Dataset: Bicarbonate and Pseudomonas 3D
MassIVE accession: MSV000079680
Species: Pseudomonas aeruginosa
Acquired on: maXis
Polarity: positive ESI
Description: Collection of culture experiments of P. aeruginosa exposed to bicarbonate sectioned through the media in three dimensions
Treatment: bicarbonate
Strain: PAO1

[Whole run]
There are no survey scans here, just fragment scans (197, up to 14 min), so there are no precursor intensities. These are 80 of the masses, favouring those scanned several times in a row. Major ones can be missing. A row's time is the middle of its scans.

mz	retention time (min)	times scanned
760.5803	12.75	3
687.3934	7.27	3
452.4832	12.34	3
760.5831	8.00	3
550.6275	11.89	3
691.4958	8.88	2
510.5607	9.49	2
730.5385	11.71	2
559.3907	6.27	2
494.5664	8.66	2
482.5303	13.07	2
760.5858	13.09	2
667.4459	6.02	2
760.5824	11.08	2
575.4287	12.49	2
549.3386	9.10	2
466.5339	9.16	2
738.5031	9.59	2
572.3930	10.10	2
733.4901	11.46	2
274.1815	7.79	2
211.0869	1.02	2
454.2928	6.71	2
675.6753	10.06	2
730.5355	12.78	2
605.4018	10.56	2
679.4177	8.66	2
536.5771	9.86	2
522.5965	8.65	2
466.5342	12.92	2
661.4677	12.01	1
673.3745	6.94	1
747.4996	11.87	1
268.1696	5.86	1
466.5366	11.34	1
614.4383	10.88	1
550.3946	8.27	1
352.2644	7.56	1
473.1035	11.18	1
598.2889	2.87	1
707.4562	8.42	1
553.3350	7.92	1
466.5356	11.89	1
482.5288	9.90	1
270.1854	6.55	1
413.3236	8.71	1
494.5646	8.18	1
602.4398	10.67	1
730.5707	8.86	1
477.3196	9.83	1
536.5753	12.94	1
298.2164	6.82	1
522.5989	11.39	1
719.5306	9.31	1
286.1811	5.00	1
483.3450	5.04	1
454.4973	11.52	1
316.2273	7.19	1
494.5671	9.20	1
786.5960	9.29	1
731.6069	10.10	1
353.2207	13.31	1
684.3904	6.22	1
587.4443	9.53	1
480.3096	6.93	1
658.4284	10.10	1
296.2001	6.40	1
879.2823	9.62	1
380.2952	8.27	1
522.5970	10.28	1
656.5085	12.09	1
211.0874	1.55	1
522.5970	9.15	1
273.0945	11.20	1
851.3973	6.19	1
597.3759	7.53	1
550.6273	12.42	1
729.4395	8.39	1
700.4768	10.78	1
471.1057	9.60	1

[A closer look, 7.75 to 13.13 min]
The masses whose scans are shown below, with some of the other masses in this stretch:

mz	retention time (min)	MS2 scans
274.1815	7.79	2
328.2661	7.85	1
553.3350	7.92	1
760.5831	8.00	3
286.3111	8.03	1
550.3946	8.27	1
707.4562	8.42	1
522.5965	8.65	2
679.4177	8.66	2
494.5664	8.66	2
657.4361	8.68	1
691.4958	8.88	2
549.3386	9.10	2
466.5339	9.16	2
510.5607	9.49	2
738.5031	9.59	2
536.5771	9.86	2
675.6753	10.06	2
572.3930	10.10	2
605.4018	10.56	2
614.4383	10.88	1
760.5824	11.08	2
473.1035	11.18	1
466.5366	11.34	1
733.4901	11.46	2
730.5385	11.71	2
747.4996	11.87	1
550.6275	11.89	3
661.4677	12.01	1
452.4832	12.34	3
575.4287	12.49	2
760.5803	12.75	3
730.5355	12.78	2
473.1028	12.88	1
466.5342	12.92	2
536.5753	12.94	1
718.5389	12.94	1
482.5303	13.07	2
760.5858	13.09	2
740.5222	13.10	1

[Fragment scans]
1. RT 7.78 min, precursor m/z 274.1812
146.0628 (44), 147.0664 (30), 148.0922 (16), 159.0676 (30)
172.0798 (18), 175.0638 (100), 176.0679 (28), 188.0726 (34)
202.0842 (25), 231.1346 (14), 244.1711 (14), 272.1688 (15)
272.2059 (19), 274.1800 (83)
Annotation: C17H24NO2+; most likely C17H23NO2 as [M+H]+. No structure assigned. Some main peaks are unassigned, so the spectrum may be mixed.

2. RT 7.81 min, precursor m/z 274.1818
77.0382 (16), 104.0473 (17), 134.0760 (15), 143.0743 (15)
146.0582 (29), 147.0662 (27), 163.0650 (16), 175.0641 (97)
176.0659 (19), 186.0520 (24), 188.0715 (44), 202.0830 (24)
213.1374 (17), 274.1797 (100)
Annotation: The ion is C17H24NO2+. A better scan would help confirm this. Some main peaks are unassigned, so the spectrum may be mixed.

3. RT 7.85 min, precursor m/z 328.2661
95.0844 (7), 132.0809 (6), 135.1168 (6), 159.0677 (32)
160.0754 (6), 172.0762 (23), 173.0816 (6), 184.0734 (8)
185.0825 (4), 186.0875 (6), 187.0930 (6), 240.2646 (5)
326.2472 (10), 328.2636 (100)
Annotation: Tentative composition C22H34NO+. A better scan would help confirm this.

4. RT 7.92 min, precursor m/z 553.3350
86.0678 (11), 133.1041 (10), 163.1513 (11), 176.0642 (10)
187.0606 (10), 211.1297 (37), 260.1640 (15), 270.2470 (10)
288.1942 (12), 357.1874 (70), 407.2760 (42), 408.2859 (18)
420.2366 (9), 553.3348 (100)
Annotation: C28H50NaO9+; most likely C28H50O9 as [M+Na]+. No structure assigned. A better scan would help confirm this. Confidence 0.92.
Peak formulas, by exact mass: 187.0606 C8H11O5+ | 211.1297 C10H20NaO3+ | 407.2760 C22H40NaO5+ | 553.3348 precursor
Chance of each structure for C28H50O9 [M+Na]+: CCCCCCC=CCC(CC(=O)OC(CCCCCCC)CC(=O)O)OC1OC(C)C(O)C(O)C1O 0.11 | CCCCCCCC=CC(CC(=O)O)OC(=O)CC(CCCCCCC)OC1OC(C)C(O)C(O)C1O (in silico) 0.10 | something else 0.79

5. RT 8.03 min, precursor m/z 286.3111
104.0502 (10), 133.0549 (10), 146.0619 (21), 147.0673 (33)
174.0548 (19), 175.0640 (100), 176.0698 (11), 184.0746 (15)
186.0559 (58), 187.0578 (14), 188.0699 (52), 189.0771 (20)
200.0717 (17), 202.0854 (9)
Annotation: Tentative composition C18H40NO+. Some main peaks are unassigned, so the spectrum may be mixed.

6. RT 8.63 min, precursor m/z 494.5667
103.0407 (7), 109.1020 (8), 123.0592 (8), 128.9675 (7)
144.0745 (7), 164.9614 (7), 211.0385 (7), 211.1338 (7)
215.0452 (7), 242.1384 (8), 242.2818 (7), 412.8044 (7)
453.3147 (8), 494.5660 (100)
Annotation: Tentative composition C34H72N+.

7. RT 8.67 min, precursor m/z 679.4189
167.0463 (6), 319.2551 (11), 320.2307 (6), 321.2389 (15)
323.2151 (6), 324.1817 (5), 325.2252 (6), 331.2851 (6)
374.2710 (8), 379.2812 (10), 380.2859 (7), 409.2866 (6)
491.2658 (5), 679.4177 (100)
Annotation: Tentatively CC(C)(C)c1cc(CCC(=O)OCC(CO)(CO)COC(=O)CCc2cc(C(C)(C)C)c(O)c(C(C)(C)C)c2)cc(C(C)(C)C)c1O (C39H60O8, [M+Na]+). This ion alone may not settle the call. Confidence 0.59.
Peak formulas, by exact mass: 167.0463 C10H8NaO+ | 321.2389 C18H34NaO3+ | 331.2851 C19H39O4+ | 491.2658 C27H39O8+ | 679.4177 precursor

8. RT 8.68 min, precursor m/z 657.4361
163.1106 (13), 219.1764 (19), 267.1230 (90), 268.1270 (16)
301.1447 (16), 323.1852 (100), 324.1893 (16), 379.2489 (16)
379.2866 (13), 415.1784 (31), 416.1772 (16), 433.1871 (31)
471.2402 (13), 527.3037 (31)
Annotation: Elutes with scan 7, and the two masses fit one molecule, C39H60O8, as [M+Na]+ there and [M+H]+ here. Tentatively CC(C)(C)c1cc(CCC(=O)OCC(CO)(CO)COC(=O)CCc2cc(C(C)(C)C)c(O)c(C(C)(C)C)c2)cc(C(C)(C)C)c1O (C39H60O8, [M+H]+). Confidence 0.60. Class: Benzene and substituted derivatives.
Peak formulas, by exact mass: 163.1106 C11H15O+ | 267.1230 C14H19O5+ | 301.1447 C18H21O4+ | 323.1852 C18H27O5+ | 379.2489 C22H35O5+ | 379.2866 C23H39O4+ | 433.1871 C23H29O8+ | 471.2402 C27H35O7+ | 527.3037 C31H43O7+
Chance of each structure for C39H60O8 [M+H]+: CC(C)(C)c1cc(CCC(=O)OCC(CO)(CO)COC(=O)CCc2cc(C(C)(C)C)c(O)c(C(C)(C)C)c2)cc(C(C)(C)C)c1O 0.60 | CC(C)(C)c1cc(CCC(=O)OCC(C)(COC(=O)CCc2cc(C(C)(C)C)c(O)c(C(C)(C)C)c2)C(O)O)cc(C(C)(C)C)c1O 0.07 | something else 0.33

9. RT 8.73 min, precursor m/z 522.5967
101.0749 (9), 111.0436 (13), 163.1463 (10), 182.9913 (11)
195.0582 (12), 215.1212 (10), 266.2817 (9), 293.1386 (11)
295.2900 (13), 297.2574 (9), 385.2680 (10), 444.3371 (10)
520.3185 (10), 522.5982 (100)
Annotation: Tentative composition C36H76N+.

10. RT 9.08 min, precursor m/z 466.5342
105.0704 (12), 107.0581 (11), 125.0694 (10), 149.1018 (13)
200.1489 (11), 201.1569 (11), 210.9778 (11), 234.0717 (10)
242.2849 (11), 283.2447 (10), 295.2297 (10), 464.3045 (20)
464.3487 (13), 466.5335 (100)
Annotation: Tentative composition C32H68N+. Some main peaks are unassigned, so the spectrum may be mixed.

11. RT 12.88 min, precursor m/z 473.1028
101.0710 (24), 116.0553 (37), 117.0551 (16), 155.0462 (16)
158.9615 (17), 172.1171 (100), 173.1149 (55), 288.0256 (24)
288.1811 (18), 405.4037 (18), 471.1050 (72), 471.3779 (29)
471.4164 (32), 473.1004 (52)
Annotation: Low-mass fragments fit 117.0551 C5H9O3+, 101.0710 C4H9N2O+.

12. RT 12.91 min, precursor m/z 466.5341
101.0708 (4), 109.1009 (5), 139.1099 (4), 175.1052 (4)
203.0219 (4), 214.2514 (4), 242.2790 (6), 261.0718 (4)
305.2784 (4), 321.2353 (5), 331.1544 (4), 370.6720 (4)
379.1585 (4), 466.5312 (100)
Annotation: Tentative composition C32H68N+.

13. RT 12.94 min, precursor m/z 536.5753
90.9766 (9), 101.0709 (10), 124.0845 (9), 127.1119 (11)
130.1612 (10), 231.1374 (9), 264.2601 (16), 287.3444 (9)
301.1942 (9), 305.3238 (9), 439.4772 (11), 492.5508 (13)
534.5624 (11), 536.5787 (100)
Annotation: Tentative composition C36H74NO+. A better scan would help confirm this.

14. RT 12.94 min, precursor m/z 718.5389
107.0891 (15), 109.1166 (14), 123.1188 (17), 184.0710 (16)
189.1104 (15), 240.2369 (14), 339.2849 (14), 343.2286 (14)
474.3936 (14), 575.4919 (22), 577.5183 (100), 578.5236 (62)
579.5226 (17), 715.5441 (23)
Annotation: The ion is C39H77NO8P+.

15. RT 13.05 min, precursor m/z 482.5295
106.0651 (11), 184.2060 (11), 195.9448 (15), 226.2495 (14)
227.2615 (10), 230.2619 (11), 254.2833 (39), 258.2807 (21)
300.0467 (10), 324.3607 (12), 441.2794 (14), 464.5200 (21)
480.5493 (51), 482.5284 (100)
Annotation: The ion is C32H68NO+. A better scan would help confirm this.

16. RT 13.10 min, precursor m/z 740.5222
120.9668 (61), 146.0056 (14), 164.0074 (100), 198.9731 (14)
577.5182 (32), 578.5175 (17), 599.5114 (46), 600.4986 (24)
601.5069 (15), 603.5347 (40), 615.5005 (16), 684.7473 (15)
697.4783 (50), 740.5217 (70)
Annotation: Probably PE 34:1, C39H76NO8P, as [M+Na]+. Confidence 0.74.
Peak formulas, by exact mass: 146.0056 C2H5NNaO5+ | 164.0074 C2H8NNaO4P+ | 697.4783 C37H71NaO8P+ (loss of C2H5N) | 740.5217 precursor

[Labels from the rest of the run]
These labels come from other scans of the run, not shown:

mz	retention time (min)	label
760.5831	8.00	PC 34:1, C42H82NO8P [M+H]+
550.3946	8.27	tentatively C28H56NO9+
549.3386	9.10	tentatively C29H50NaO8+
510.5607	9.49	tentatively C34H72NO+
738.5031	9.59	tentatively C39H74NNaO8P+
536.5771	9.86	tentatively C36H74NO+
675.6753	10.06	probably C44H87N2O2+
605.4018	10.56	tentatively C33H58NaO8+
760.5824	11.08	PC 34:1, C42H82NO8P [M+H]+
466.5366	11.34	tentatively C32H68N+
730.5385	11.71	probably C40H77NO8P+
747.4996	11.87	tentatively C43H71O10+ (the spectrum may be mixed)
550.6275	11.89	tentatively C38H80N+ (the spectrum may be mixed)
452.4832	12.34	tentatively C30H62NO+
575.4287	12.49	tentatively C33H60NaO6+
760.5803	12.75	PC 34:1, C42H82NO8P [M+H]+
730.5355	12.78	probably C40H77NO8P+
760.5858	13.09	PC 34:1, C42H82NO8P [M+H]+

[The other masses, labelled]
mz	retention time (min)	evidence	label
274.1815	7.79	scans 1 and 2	probably C17H23NO2 [M+H]+ (the spectrum may be mixed)
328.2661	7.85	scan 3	tentatively C22H34NO+
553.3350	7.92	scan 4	probably C28H50O9 [M+Na]+
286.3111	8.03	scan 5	tentatively C18H40NO+ (the spectrum may be mixed)
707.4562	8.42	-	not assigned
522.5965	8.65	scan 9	tentatively C36H76N+
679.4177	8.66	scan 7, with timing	probably [M+Na]+ of the molecule that gives 657.4361 (C39H60O8), usually a lab contaminant
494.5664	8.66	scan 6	tentatively C34H72N+
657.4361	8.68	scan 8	tentatively CC(C)(C)c1cc(CCC(=O)OCC(CO)(CO)COC(=O)CCc2cc(C(C)(C)C)c(O)c(C(C)(C)C)c2)cc(C(C)(C)C)c1O, C39H60O8 [M+H]+, usually a lab contaminant
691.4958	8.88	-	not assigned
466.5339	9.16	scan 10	tentatively C32H68N+ (the spectrum may be mixed)
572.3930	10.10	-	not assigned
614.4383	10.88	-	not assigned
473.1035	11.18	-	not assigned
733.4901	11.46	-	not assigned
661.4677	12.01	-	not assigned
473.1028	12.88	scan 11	not assigned
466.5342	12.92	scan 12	tentatively C32H68N+
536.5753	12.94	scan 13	tentatively C36H74NO+
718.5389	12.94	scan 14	probably C39H77NO8P+
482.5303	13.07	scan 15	probably C32H68NO+
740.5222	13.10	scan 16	likely PE 34:1, C39H76NO8P [M+Na]+

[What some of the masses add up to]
- At 8.68 min, 2 masses probably come from one molecule, tentatively CC(C)(C)c1cc(CCC(=O)OCC(CO)(CO)COC(=O)CCc2cc(C(C)(C)C)c(O)c(C(C)(C)C)c2)cc(C(C)(C)C)c1O (C39H60O8), usually a lab contaminant: 657.4361 [M+H]+ and 679.4177 [M+Na]+.